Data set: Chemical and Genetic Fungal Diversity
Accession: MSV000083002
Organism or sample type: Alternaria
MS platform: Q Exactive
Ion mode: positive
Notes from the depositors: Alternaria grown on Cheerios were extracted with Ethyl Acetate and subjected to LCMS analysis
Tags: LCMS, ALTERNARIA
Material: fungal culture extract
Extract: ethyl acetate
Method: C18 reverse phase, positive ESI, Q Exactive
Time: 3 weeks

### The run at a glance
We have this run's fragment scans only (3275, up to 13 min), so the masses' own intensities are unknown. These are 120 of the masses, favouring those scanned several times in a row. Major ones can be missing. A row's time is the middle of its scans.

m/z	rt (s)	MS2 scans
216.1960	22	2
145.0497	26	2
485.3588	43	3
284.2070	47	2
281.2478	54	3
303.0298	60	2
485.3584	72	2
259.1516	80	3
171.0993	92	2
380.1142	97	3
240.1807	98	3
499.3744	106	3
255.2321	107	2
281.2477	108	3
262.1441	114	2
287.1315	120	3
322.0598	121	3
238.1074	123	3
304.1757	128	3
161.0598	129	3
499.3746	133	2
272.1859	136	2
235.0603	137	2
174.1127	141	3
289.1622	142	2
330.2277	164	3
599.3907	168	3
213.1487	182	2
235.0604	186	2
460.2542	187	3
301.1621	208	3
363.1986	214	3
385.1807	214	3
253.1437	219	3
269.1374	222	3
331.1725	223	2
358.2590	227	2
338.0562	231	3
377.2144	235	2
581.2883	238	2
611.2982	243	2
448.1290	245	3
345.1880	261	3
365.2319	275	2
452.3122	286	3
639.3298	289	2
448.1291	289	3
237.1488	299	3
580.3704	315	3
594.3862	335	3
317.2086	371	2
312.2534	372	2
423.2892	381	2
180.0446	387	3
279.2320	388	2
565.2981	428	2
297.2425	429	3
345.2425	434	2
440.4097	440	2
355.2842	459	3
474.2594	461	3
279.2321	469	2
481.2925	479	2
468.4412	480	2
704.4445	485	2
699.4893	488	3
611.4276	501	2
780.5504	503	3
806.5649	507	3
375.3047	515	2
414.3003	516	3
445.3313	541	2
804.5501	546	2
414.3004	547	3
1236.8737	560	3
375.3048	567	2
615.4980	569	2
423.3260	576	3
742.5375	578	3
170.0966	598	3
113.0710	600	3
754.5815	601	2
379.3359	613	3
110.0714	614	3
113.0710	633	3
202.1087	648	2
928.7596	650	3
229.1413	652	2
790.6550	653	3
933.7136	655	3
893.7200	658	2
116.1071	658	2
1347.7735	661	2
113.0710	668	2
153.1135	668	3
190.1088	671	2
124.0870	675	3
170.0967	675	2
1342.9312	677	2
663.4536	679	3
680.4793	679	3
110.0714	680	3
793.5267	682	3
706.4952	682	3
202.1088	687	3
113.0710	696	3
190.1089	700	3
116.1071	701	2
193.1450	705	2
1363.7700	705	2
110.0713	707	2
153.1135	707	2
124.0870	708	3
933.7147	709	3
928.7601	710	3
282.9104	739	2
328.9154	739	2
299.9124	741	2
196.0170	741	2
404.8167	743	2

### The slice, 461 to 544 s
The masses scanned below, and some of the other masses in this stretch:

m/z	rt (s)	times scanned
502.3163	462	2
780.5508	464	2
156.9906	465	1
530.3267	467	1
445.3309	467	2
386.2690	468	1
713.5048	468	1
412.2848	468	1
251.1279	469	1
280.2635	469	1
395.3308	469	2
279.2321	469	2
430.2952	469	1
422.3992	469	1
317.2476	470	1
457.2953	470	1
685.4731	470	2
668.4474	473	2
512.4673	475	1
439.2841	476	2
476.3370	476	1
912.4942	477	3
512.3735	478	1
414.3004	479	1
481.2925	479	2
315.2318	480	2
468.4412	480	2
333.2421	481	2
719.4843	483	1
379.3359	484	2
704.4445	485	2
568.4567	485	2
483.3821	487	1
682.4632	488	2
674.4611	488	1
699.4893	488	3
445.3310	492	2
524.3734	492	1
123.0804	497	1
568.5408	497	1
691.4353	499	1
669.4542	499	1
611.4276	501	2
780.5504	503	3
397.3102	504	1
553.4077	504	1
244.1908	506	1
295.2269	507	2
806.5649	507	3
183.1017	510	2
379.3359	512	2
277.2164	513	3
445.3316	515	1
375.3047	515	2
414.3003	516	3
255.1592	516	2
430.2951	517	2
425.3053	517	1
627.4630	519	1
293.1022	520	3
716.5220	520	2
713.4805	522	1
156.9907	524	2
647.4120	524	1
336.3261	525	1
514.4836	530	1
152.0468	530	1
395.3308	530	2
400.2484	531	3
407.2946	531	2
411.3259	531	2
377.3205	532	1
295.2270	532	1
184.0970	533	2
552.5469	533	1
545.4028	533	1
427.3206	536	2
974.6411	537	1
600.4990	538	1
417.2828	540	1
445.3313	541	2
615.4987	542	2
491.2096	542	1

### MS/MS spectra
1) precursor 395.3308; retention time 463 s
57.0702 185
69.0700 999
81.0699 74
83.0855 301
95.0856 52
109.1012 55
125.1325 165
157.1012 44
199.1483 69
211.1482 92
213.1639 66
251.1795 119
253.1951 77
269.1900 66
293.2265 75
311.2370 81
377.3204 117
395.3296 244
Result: Ion formula C28H43O+; adduct and structure open. Class: Steroids and steroid derivatives.
Assigned peaks:
  395.3296 C28H43O+ precursor
  377.3204 C28H41+ loss of H2O
  311.2370 C22H31O+ loss of C6H12
  293.2265 C22H29+
  269.1900 C19H25O+
  253.1951 C19H25+
  251.1795 C19H23+
  213.1639 C16H21+
  211.1482 C16H19+
  199.1483 C15H19+
  157.1012 C12H13+
  125.1325 C9H17+
  109.1012 C8H13+
  95.0856 C7H11+
  83.0855 C6H11+
  81.0699 C6H9+
  69.0700 C5H9+
  57.0702 C4H9+

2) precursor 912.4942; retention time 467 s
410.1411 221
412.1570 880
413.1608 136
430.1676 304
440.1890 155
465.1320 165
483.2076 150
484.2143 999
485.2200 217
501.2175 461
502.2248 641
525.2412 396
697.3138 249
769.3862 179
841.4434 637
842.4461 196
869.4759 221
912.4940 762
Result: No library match. Formula: undetermined.

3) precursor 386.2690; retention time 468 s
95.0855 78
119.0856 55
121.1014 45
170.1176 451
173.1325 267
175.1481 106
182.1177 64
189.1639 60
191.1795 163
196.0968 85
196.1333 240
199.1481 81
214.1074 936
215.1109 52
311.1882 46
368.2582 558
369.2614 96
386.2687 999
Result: Ion C24H36NO3+, likely [M+H]+ of C24H35NO3; structure open.
Assigned peaks:
  386.2687 C24H36NO3+ precursor
  368.2582 C24H34NO2+ loss of H2O
  199.1481 C15H19+
  196.1333 C11H18NO2+
  196.0968 C10H14NO3+
  191.1795 C14H23+
  189.1639 C14H21+
  182.1177 C10H16NO2+
  175.1481 C13H19+
  173.1325 C13H17+
  170.1176 C9H16NO2+
  121.1014 C9H13+
  119.0856 C9H11+
  95.0855 C7H11+

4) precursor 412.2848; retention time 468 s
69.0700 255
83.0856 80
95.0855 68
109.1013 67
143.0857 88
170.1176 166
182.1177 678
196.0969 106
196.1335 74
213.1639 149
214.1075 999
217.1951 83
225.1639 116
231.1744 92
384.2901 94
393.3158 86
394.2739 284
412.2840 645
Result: Ion formula C26H38NO3+; adduct and structure open. Class: Prenol lipids.
Assigned peaks:
  412.2840 C26H38NO3+ precursor
  394.2739 C26H36NO2+ loss of H2O
  384.2901 C25H38NO2+ loss of CO
  231.1744 C16H23O+
  225.1639 C17H21+
  217.1951 C16H25+
  213.1639 C16H21+
  196.1335 C11H18NO2+
  196.0969 C10H14NO3+
  182.1177 C10H16NO2+
  170.1176 C9H16NO2+
  143.0857 C11H11+
  109.1013 C8H13+
  95.0855 C7H11+
  83.0856 C6H11+
  69.0700 C5H9+

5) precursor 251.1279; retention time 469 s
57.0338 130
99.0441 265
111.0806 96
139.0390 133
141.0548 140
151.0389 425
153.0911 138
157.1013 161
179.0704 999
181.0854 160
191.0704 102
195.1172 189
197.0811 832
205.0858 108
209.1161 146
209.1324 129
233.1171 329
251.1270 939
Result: Ion C14H19O4+, likely [M+H]+ of C14H18O4; structure open.
Assigned peaks:
  251.1270 C14H19O4+ precursor
  233.1171 C14H17O3+ loss of H2O
  205.0858 C12H13O3+ loss of C2H6O
  197.0811 C10H13O4+ loss of C4H6
  191.0704 C11H11O3+ loss of C3H8O
  181.0854 C10H13O3+ loss of C4H6O
  179.0704 C10H11O3+ loss of C4H8O
  157.1013 C12H13+ loss of C2H6O4
  153.0911 C9H13O2+ loss of C5H6O2
  151.0389 C8H7O3+
  141.0548 C7H9O3+
  139.0390 C7H7O3+
  111.0806 C7H11O+
  99.0441 C5H7O2+
  57.0338 C3H5O+

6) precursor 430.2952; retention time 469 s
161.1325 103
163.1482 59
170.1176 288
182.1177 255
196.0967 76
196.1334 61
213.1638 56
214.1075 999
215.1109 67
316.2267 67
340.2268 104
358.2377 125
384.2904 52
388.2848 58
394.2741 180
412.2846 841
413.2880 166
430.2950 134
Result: Level 2: C26H39NO4 | [M+H]+ | CCC(C)c1c(O)c(C(=O)C2C3C(C)CC(C)CC3C=CC2C2(C)OC2C)c(O)n1C.
Assigned peaks:
  430.2950 C26H40NO4+ precursor
  412.2846 C26H38NO3+ loss of H2O
  394.2741 C26H36NO2+ loss of 2 H2O
  388.2848 C24H38NO3+ loss of C2H2O
  384.2904 C25H38NO2+ loss of CH2O2
  358.2377 C22H32NO3+ (*C1C=CC2CC(C)CC(C)C2C1C(=O)c1c(O)c(C(C)CC)n(C)c1O)
  340.2268 C22H30NO2+ loss of C4H10O2
  316.2267 C20H30NO2+
  214.1075 C10H16NO4+
  213.1638 C16H21+
  196.1334 C11H18NO2+
  196.0967 C10H14NO3+ (*C(=O)c1c(O)c(C(C)CC)n(C)c1O)
  182.1177 C10H16NO2+
  170.1176 C9H16NO2+ (*c1c(O)c(C(C)CC)n(C)c1O)
  163.1482 C12H19+
  161.1325 C12H17+

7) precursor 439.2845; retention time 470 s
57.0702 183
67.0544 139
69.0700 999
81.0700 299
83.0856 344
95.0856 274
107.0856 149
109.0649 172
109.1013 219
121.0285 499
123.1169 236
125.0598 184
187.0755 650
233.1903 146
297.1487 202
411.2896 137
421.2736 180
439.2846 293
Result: Ion formula C28H39O4+; adduct and structure open.
Assigned peaks:
  439.2846 C28H39O4+ precursor
  421.2736 C28H37O3+ loss of H2O
  411.2896 C27H39O3+ loss of CO
  297.1487 C19H21O3+
  233.1903 C16H25O+
  187.0755 C12H11O2+
  125.0598 C7H9O2+
  123.1169 C9H15+
  121.0285 C7H5O2+
  109.1013 C8H13+
  109.0649 C7H9O+
  107.0856 C8H11+
  95.0856 C7H11+
  83.0856 C6H11+
  81.0700 C6H9+
  69.0700 C5H9+
  67.0544 C5H7+
  57.0702 C4H9+

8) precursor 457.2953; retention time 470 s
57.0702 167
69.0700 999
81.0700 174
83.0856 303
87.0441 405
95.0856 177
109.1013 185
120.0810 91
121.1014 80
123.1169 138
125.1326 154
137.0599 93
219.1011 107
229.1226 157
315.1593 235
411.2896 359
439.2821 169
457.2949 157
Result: Ion formula C28H41O5+; adduct and structure open.
Assigned peaks:
  457.2949 C28H41O5+ precursor
  411.2896 C27H39O3+ loss of CH2O2
  315.1593 C19H23O4+
  229.1226 C15H17O2+
  219.1011 C13H15O3+
  137.0599 C8H9O2+
  125.1326 C9H17+
  123.1169 C9H15+
  121.1014 C9H13+
  109.1013 C8H13+
  95.0856 C7H11+
  87.0441 C4H7O2+
  83.0856 C6H11+
  81.0700 C6H9+
  69.0700 C5H9+
  57.0702 C4H9+

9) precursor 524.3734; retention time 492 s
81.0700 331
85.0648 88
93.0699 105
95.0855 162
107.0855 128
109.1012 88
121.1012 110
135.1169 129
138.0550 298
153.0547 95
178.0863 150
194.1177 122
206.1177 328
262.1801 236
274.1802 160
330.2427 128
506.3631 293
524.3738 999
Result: Formula only (level 4): ion C33H50NO4+; adduct uncertain.
Assigned peaks:
  524.3738 C33H50NO4+ precursor
  506.3631 C33H48NO3+ loss of H2O
  330.2427 C21H32NO2+
  274.1802 C17H24NO2+
  262.1801 C16H24NO2+
  206.1177 C12H16NO2+
  194.1177 C11H16NO2+
  178.0863 C10H12NO2+
  153.0547 C8H9O3+
  138.0550 C7H8NO2+
  135.1169 C10H15+
  121.1012 C9H13+
  109.1012 C8H13+
  107.0855 C8H11+
  95.0855 C7H11+
  93.0699 C7H9+
  85.0648 C5H9O+
  81.0700 C6H9+

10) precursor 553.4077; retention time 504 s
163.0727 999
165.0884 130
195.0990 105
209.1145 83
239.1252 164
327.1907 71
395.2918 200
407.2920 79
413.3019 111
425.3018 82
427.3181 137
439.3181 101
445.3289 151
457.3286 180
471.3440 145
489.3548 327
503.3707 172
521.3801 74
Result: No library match. Formula: undetermined.

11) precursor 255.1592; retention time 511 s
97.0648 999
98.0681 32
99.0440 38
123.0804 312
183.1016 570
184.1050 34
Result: Best ion formula, uncertain: C14H23O4+.
Assigned peaks:
  183.1016 C10H15O3+ loss of C4H8O
  123.0804 C8H11O+
  97.0648 C6H9O+

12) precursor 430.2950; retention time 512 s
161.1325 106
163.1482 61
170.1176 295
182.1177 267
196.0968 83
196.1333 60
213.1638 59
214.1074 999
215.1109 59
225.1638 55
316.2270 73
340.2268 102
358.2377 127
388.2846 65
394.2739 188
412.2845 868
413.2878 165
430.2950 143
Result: [M+H]+ of C26H39NO4; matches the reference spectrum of CCC(C)c1c(O)c(C(=O)C2C3C(C)CC(C)CC3C=CC2C2(C)OC2C)c(O)n1C.
Assigned peaks:
  430.2950 C26H40NO4+ precursor
  412.2845 C26H38NO3+ loss of H2O
  394.2739 C26H36NO2+ loss of 2 H2O
  388.2846 C24H38NO3+ loss of C2H2O
  358.2377 C22H32NO3+ (*C1C=CC2CC(C)CC(C)C2C1C(=O)c1c(O)c(C(C)CC)n(C)c1O)
  340.2268 C22H30NO2+ loss of C4H10O2
  316.2270 C20H30NO2+
  225.1638 C17H21+
  214.1074 C10H16NO4+
  213.1638 C16H21+
  196.1333 C11H18NO2+
  196.0968 C10H14NO3+ (*C(=O)c1c(O)c(C(C)CC)n(C)c1O)
  182.1177 C10H16NO2+
  170.1176 C9H16NO2+ (*c1c(O)c(C(C)CC)n(C)c1O)
  163.1482 C12H19+
  161.1325 C12H17+

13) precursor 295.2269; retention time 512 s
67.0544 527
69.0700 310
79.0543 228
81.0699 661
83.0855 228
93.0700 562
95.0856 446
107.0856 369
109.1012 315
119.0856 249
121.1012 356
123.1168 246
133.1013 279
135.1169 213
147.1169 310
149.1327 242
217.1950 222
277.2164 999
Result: Ion formula C18H31O3+; adduct and structure open.
Assigned peaks:
  277.2164 C18H29O2+ loss of H2O
  217.1950 C16H25+ loss of C2H6O3
  149.1327 C11H17+
  147.1169 C11H15+
  135.1169 C10H15+
  133.1013 C10H13+
  123.1168 C9H15+
  121.1012 C9H13+
  119.0856 C9H11+
  109.1012 C8H13+
  107.0856 C8H11+
  95.0856 C7H11+
  93.0700 C7H9+
  83.0855 C6H11+
  81.0699 C6H9+
  79.0543 C6H7+
  69.0700 C5H9+
  67.0544 C5H7+

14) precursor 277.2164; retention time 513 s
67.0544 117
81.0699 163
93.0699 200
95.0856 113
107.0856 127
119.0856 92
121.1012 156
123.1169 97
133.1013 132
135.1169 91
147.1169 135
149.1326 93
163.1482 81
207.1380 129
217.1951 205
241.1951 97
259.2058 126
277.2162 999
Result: Ion formula C18H29O2+; adduct and structure open. Class: Fatty Acyls.
Assigned peaks:
  277.2162 C18H29O2+ precursor
  259.2058 C18H27O+ loss of H2O
  241.1951 C18H25+ loss of 2 H2O
  217.1951 C16H25+ loss of C2H4O2
  207.1380 C13H19O2+ loss of C5H10
  163.1482 C12H19+
  149.1326 C11H17+
  147.1169 C11H15+
  135.1169 C10H15+
  133.1013 C10H13+
  123.1169 C9H15+
  121.1012 C9H13+
  119.0856 C9H11+
  107.0856 C8H11+
  95.0856 C7H11+
  93.0699 C7H9+
  81.0699 C6H9+
  67.0544 C5H7+

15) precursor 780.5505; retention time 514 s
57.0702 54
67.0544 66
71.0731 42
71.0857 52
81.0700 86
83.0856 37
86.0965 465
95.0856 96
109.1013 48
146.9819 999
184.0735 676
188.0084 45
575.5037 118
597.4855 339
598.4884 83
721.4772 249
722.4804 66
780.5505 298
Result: Ion C42H80NNaO8P+, likely [M+Na]+ of C42H80NO8P; structure open. Class: Glycerophospholipids.
Assigned peaks:
  780.5505 C42H80NNaO8P+ precursor
  721.4772 C39H71NaO8P+ loss of C3H9N
  575.5037 C37H67O4+
  188.0084 C4H8NNaO4P+
  146.9819 C2H5NaO4P+
  109.1013 C8H13+
  95.0856 C7H11+
  86.0965 C5H12N+
  81.0700 C6H9+
  71.0857 C5H11+
  67.0544 C5H7+
  57.0702 C4H9+

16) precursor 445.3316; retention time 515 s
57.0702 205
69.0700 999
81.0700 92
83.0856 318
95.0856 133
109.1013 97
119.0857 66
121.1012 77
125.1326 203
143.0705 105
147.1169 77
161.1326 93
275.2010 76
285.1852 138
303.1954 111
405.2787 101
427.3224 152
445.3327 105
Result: Ion formula C28H45O4+; adduct and structure open.
Assigned peaks:
  445.3327 C28H45O4+ precursor
  427.3224 C28H43O3+ loss of H2O
  303.1954 C19H27O3+
  285.1852 C19H25O2+
  275.2010 C18H27O2+
  161.1326 C12H17+
  147.1169 C11H15+
  143.0705 C7H11O3+
  125.1326 C9H17+
  121.1012 C9H13+
  119.0857 C9H11+
  109.1013 C8H13+
  95.0856 C7H11+
  83.0856 C6H11+
  81.0700 C6H9+
  69.0700 C5H9+
  57.0702 C4H9+

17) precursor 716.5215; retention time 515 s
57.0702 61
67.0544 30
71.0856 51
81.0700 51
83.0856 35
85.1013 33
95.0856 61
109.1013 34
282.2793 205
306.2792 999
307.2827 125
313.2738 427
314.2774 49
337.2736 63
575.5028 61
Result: Lipid PE 34:2 (C39H74NO8P, [M+H]+); chains and positions are not fixed.
Assigned peaks:
  575.5028 C37H67O4+
  337.2736 C21H37O3+
  313.2738 C19H37O3+
  306.2792 C20H36NO+
  282.2793 C18H36NO+
  95.0856 C7H11+
  81.0700 C6H9+
  71.0856 C5H11+
  57.0702 C4H9+

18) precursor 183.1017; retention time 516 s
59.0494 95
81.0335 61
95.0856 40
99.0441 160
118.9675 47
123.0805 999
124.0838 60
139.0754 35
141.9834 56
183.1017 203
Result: Ion formula C10H15O3+; adduct and structure open.
Assigned peaks:
  183.1017 C10H15O3+ precursor
  123.0805 C8H11O+ loss of C2H4O2
  99.0441 C5H7O2+ loss of C5H8O
  95.0856 C7H11+ loss of C3H4O3
  81.0335 C5H5O+
  59.0494 C3H7O+

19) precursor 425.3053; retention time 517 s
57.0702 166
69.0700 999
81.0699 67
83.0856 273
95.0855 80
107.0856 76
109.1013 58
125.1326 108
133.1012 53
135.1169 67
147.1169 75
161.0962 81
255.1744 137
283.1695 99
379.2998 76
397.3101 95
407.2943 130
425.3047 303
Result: Ion formula C28H41O3+; adduct and structure open.
Assigned peaks:
  425.3047 C28H41O3+ precursor
  407.2943 C28H39O2+ loss of H2O
  397.3101 C27H41O2+ loss of CO
  379.2998 C27H39O+ loss of CH2O2
  283.1695 C19H23O2+
  255.1744 C18H23O+
  161.0962 C11H13O+
  147.1169 C11H15+
  135.1169 C10H15+
  133.1012 C10H13+
  125.1326 C9H17+
  109.1013 C8H13+
  107.0856 C8H11+
  95.0855 C7H11+
  83.0856 C6H11+
  81.0699 C6H9+
  69.0700 C5H9+
  57.0702 C4H9+

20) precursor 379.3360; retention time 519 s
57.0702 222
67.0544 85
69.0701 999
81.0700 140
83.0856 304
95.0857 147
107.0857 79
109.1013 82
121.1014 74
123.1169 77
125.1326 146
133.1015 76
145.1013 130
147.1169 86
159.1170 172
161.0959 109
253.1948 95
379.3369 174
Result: Ion formula C28H43+; adduct and structure open. Class: Steroids and steroid derivatives.
Ranked candidates:
  Ergosterol, CC(C)C(C)C=CC(C)C1CCC2C3=CC=C4CC(O)CCC4(C)C3CCC21C as [M+H-H2O]+ (0.26)
  CC(C)C(C)C=CC(C)C1CCC2C3C(O)C=C4CC(O)CCC4(C)C3CCC12C as [M+H-2H2O]+ (0.08)
  CC1=C(C=CC2=CCCC3(C)C2CCC3C(C)C=CC(C)C(C)C)CC(O)CC1 as [M+H-H2O]+ (0.04)
  ergosta-7,22-diene-3beta,6beta-diol, CC(C)C(C)C=CC(C)C1CCC2C3=CC(O)C4CC(O)CCC4(C)C3CCC21C as [M+H-2H2O]+ (0.03)
  not listed (0.59)
Assigned peaks:
  379.3369 C28H43+ precursor
  253.1948 C19H25+
  159.1170 C12H15+
  147.1169 C11H15+
  145.1013 C11H13+
  133.1015 C10H13+
  125.1326 C9H17+
  123.1169 C9H15+
  121.1014 C9H13+
  109.1013 C8H13+
  107.0857 C8H11+
  95.0857 C7H11+
  83.0856 C6H11+
  81.0700 C6H9+
  69.0701 C5H9+
  67.0544 C5H7+
  57.0702 C4H9+

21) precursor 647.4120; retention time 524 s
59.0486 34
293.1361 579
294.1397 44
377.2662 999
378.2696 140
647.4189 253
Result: Best ion formula, uncertain: C31H56N6NaO7+. Another ion of the same compound would help confirm this.

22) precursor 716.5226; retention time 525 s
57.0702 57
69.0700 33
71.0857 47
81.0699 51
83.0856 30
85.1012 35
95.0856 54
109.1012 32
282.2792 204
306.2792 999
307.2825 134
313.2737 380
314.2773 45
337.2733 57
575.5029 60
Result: Lipid PE 34:2 (C39H74NO8P, [M+H]+); chains and positions are not fixed.
Assigned peaks:
  575.5029 C37H67O4+
  337.2733 C21H37O3+
  313.2737 C19H37O3+
  306.2792 C20H36NO+
  282.2792 C18H36NO+
  95.0856 C7H11+
  81.0699 C6H9+
  71.0857 C5H11+
  57.0702 C4H9+

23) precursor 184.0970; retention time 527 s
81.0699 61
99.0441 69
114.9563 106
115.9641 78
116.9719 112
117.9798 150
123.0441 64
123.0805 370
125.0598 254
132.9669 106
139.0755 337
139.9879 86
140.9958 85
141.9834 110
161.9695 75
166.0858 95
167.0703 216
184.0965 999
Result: Ion formula C9H14NO3+; adduct and structure open.
Assigned peaks:
  184.0965 C9H14NO3+ precursor
  167.0703 C9H11O3+ loss of NH3
  166.0858 C9H12NO2+ loss of H2O
  139.0755 C8H11O2+ loss of CH3NO
  125.0598 C7H9O2+ loss of C2H5NO
  123.0805 C8H11O+ loss of CH3NO2
  123.0441 C7H7O2+ loss of C2H7NO
  99.0441 C5H7O2+ loss of C4H7NO
  81.0699 C6H9+

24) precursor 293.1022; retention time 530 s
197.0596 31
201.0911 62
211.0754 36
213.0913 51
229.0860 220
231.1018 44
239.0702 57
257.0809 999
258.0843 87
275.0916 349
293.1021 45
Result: [M+H]+ of Altenuene (C15H16O6); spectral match. COc1cc(O)c2c(c1)C1=CC(O)C(O)CC1(C)OC2=O. Belongs to Benzopyrans.
Assigned peaks:
  293.1021 C15H17O6+ precursor
  275.0916 C15H15O5+ loss of H2O
  257.0809 C15H13O4+ loss of 2 H2O
  239.0702 C15H11O3+ loss of 3 H2O
  231.1018 C14H15O3+ loss of CH2O3
  229.0860 C14H13O3+ loss of CH2O2 + H2O
  213.0913 C14H13O2+ loss of CH4O4
  211.0754 C14H11O2+
  201.0911 C13H13O2+ loss of C2H4O4
  197.0596 C13H9O2+

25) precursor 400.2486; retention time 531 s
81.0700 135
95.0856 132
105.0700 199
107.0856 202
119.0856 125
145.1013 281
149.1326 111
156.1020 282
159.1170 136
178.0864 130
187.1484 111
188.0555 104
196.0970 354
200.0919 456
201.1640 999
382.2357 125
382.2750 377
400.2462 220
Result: Ion C24H34NO4+, likely [M+H]+ of C24H33NO4; structure open.
Ranked candidates for C24H33NO4 [M+H]+:
  CC=CC=CC1C=CC2CC(C)CCC2C1(C)C(=O)C1C(=O)NC(C(C)O)C1=O (0.17)
  CC=CC=CC1C=CC2CC(C)CCC2C1(C)C(=O)C1=C(O)C(CO)N(C)C1=O (in silico) (0.07)
  not listed (0.76)
Assigned peaks:
  400.2462 C24H34NO4+ precursor
  201.1640 C15H21+
  200.0919 C9H14NO4+
  196.0970 C10H14NO3+
  187.1484 C14H19+
  178.0864 C10H12NO2+
  159.1170 C12H15+
  156.1020 C8H14NO2+
  149.1326 C11H17+
  145.1013 C11H13+
  119.0856 C9H11+
  107.0856 C8H11+
  105.0700 C8H9+
  95.0856 C7H11+
  81.0700 C6H9+

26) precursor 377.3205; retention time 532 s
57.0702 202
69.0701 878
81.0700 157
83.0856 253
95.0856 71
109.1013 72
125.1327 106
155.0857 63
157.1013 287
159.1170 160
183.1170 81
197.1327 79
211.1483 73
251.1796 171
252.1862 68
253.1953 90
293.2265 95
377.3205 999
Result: Ion formula C28H41+; adduct and structure open. Class: Steroids and steroid derivatives.
Assigned peaks:
  377.3205 C28H41+ precursor
  293.2265 C22H29+ loss of C6H12
  253.1953 C19H25+
  251.1796 C19H23+
  211.1483 C16H19+
  197.1327 C15H17+
  183.1170 C14H15+
  159.1170 C12H15+
  157.1013 C12H13+
  155.0857 C12H11+
  125.1327 C9H17+
  109.1013 C8H13+
  95.0856 C7H11+
  83.0856 C6H11+
  81.0700 C6H9+
  69.0701 C5H9+
  57.0702 C4H9+

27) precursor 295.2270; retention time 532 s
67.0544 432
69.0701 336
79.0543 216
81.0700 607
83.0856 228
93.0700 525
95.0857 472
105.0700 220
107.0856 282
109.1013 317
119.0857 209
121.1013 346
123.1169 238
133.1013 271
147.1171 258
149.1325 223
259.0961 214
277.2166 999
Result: Ion formula C18H31O3+; adduct and structure open.
Assigned peaks:
  277.2166 C18H29O2+ loss of H2O
  149.1325 C11H17+
  147.1171 C11H15+
  133.1013 C10H13+
  123.1169 C9H15+
  121.1013 C9H13+
  119.0857 C9H11+
  109.1013 C8H13+
  107.0856 C8H11+
  105.0700 C8H9+
  95.0857 C7H11+
  93.0700 C7H9+
  83.0856 C6H11+
  81.0700 C6H9+
  79.0543 C6H7+
  69.0701 C5H9+
  67.0544 C5H7+

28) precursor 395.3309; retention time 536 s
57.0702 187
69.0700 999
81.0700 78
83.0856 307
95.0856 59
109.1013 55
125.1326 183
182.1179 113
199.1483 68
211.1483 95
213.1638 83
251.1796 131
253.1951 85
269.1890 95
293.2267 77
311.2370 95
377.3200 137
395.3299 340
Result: Ion C28H43O+, likely [M+H]+ of C28H42O; structure open. Class: Steroids and steroid derivatives.
Ranked candidates:
  CC(C)C(C)C=CC(C)C1CC=C2C3=C(CCC21C)C1(C)CCC(O)CC1=CC3 as [M+H]+ (0.34)
  Cerevisterol, CC(C)C(C)C=CC(C)C1CCC2C3=CC(O)C4(O)CC(O)CCC4(C)C3CCC21C as [M+H-2H2O]+ (0.14)
  not listed (0.52)
Assigned peaks:
  395.3299 C28H43O+ precursor
  377.3200 C28H41+ loss of H2O
  311.2370 C22H31O+ loss of C6H12
  293.2267 C22H29+
  253.1951 C19H25+
  251.1796 C19H23+
  213.1638 C16H21+
  211.1483 C16H19+
  199.1483 C15H19+
  125.1326 C9H17+
  109.1013 C8H13+
  95.0856 C7H11+
  83.0856 C6H11+
  81.0700 C6H9+
  69.0700 C5H9+
  57.0702 C4H9+

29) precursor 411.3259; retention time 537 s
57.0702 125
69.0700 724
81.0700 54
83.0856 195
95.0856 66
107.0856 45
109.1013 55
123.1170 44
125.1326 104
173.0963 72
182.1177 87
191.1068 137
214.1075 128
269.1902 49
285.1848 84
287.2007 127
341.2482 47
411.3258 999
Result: Ion formula C28H43O2+; adduct and structure open.
Assigned peaks:
  411.3258 C28H43O2+ precursor
  341.2482 C23H33O2+ loss of C5H10
  287.2007 C19H27O2+
  285.1848 C19H25O2+
  269.1902 C19H25O+
  191.1068 C12H15O2+
  173.0963 C12H13O+
  125.1326 C9H17+
  123.1170 C9H15+
  109.1013 C8H13+
  107.0856 C8H11+
  95.0856 C7H11+
  83.0856 C6H11+
  81.0700 C6H9+
  69.0700 C5H9+
  57.0702 C4H9+

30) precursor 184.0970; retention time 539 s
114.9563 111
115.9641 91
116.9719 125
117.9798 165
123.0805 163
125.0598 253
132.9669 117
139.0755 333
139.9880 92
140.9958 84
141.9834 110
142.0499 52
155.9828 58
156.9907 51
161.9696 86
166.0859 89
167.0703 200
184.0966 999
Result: Ion formula C9H14NO3+; adduct and structure open.
Assigned peaks:
  184.0966 C9H14NO3+ precursor
  167.0703 C9H11O3+ loss of NH3
  166.0859 C9H12NO2+ loss of H2O
  142.0499 C6H8NO3+ loss of C3H6
  139.0755 C8H11O2+ loss of CH3NO
  125.0598 C7H9O2+ loss of C2H5NO
  123.0805 C8H11O+ loss of CH3NO2

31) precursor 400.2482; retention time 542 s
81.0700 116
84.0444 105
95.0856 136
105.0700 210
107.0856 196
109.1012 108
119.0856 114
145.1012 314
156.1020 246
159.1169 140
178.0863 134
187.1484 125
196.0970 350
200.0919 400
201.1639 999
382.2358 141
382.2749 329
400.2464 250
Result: Ion C24H34NO4+, likely [M+H]+ of C24H33NO4; structure open.
Ranked candidates for C24H33NO4 [M+H]+:
  CC=CC=CC1C=CC2CC(C)CCC2C1(C)C(=O)C1C(=O)NC(C(C)O)C1=O (0.17)
  CC=CC=CC1C=CC2CC(C)CCC2C1(C)C(=O)C1=C(O)C(CO)N(C)C1=O (in silico) (0.07)
  not listed (0.76)
Assigned peaks:
  400.2464 C24H34NO4+ precursor
  201.1639 C15H21+
  200.0919 C9H14NO4+
  196.0970 C10H14NO3+
  187.1484 C14H19+
  178.0863 C10H12NO2+
  159.1169 C12H15+
  156.1020 C8H14NO2+
  145.1012 C11H13+
  119.0856 C9H11+
  109.1012 C8H13+
  107.0856 C8H11+
  105.0700 C8H9+
  95.0856 C7H11+
  84.0444 C4H6NO+
  81.0700 C6H9+

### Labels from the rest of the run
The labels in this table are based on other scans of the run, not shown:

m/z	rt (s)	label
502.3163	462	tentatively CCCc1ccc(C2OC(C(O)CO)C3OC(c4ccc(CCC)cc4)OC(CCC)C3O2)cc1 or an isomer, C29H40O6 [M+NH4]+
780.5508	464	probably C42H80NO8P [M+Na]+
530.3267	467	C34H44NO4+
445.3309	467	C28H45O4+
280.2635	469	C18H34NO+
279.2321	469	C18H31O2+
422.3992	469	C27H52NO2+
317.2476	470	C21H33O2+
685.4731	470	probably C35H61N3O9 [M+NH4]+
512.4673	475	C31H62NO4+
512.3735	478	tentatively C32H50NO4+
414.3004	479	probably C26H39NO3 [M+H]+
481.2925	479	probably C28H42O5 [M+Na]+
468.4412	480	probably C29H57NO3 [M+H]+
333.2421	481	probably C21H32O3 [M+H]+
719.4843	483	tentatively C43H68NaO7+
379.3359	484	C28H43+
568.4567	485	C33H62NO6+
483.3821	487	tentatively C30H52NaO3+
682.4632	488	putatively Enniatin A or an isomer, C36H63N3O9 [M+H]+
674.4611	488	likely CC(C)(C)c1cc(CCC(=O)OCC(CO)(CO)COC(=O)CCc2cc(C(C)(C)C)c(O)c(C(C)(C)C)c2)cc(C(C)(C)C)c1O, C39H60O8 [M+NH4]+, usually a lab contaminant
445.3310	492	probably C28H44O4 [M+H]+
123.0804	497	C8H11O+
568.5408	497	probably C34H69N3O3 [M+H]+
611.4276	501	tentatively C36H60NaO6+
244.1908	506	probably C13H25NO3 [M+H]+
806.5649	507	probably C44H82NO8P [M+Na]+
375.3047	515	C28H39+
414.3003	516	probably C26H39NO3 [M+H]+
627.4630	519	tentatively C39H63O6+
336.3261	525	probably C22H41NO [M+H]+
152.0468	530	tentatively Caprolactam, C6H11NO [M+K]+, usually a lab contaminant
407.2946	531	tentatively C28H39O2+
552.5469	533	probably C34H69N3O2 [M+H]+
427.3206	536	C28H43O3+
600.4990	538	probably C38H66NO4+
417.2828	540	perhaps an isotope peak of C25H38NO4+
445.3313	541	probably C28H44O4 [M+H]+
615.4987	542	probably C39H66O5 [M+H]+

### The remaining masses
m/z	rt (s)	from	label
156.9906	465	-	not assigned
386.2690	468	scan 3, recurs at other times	probably C24H35NO3 [M+H]+ (perhaps background, or a peak's tail)
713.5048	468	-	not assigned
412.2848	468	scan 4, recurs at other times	C26H38NO3+ (perhaps background, or a peak's tail)
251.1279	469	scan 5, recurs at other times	probably C14H18O4 [M+H]+ (perhaps background, or a peak's tail)
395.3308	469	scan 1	C28H43O+
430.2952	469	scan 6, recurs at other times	putatively CCC(C)c1c(O)c(C(=O)C2C3C(C)CC(C)CC3C=CC2C2(C)OC2C)c(O)n1C, C26H39NO4 [M+H]+ (perhaps background, or a peak's tail)
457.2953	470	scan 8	C28H41O5+
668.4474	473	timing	probably [M+H]+ of the molecule that gives 685.4731 (C35H61N3O9)
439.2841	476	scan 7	C28H39O4+
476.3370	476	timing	probably [M+NH4]+ of the molecule that gives 481.2925 (C28H42O5)
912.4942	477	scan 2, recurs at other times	not assigned (perhaps background, or a peak's tail)
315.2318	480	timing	probably [M+H-H2O]+ of the molecule that gives 333.2421 (C21H32O3)
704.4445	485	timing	probably [M+Na]+ of the molecule that gives 682.4632 (putatively Enniatin A or an isomer)
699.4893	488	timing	probably [M+NH4]+ of the molecule that gives 682.4632 (putatively Enniatin A or an isomer)
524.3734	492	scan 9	C33H50NO4+
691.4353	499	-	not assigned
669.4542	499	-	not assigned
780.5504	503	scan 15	probably C42H80NO8P [M+Na]+
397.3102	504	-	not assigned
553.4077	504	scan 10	not assigned
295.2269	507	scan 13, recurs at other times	C18H31O3+ (perhaps background, or a peak's tail)
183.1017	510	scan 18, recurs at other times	C10H15O3+ (perhaps background, or a peak's tail)
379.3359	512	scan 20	C28H43+
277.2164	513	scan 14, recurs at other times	C18H29O2+ (perhaps background, or a peak's tail)
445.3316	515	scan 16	C28H45O4+
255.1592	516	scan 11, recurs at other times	tentatively C14H23O4+ (perhaps background, or a peak's tail)
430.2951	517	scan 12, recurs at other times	putatively CCC(C)c1c(O)c(C(=O)C2C3C(C)CC(C)CC3C=CC2C2(C)OC2C)c(O)n1C, C26H39NO4 [M+H]+ (perhaps background, or a peak's tail)
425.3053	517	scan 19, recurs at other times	C28H41O3+ (perhaps background, or a peak's tail)
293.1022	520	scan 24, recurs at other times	putatively Altenuene, C15H16O6 [M+H]+ (perhaps background, or a peak's tail)
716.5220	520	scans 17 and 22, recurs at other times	PE 34:2, C39H74NO8P [M+H]+ (perhaps background, or a peak's tail)
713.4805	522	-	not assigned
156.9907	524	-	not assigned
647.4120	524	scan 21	tentatively C31H56N6NaO7+
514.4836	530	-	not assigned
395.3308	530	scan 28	probably C28H42O [M+H]+
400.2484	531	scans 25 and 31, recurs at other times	probably C24H33NO4 [M+H]+ (perhaps background, or a peak's tail)
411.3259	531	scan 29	C28H43O2+
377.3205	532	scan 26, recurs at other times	C28H41+ (perhaps background, or a peak's tail)
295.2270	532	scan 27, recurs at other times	C18H31O3+ (perhaps background, or a peak's tail)
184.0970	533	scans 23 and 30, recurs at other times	C9H14NO3+ (perhaps background, or a peak's tail)
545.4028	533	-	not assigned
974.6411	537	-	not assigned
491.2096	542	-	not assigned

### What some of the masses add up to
- At 470 s, 2 masses probably come from one molecule, C35H61N3O9: 685.4731 [M+NH4]+ and 668.4474 [M+H]+.
- At 479 s, 2 masses probably come from one molecule, C28H42O5: 481.2925 [M+Na]+ and 476.3370 [M+NH4]+.
- At 481 s, 2 masses probably come from one molecule, C21H32O3: 333.2421 [M+H]+ and 315.2318 [M+H-H2O]+.
- At 488 s, 3 masses probably come from one molecule, putatively Enniatin A or an isomer (C36H63N3O9): 682.4632 [M+H]+, 704.4445 [M+Na]+ and 699.4893 [M+NH4]+.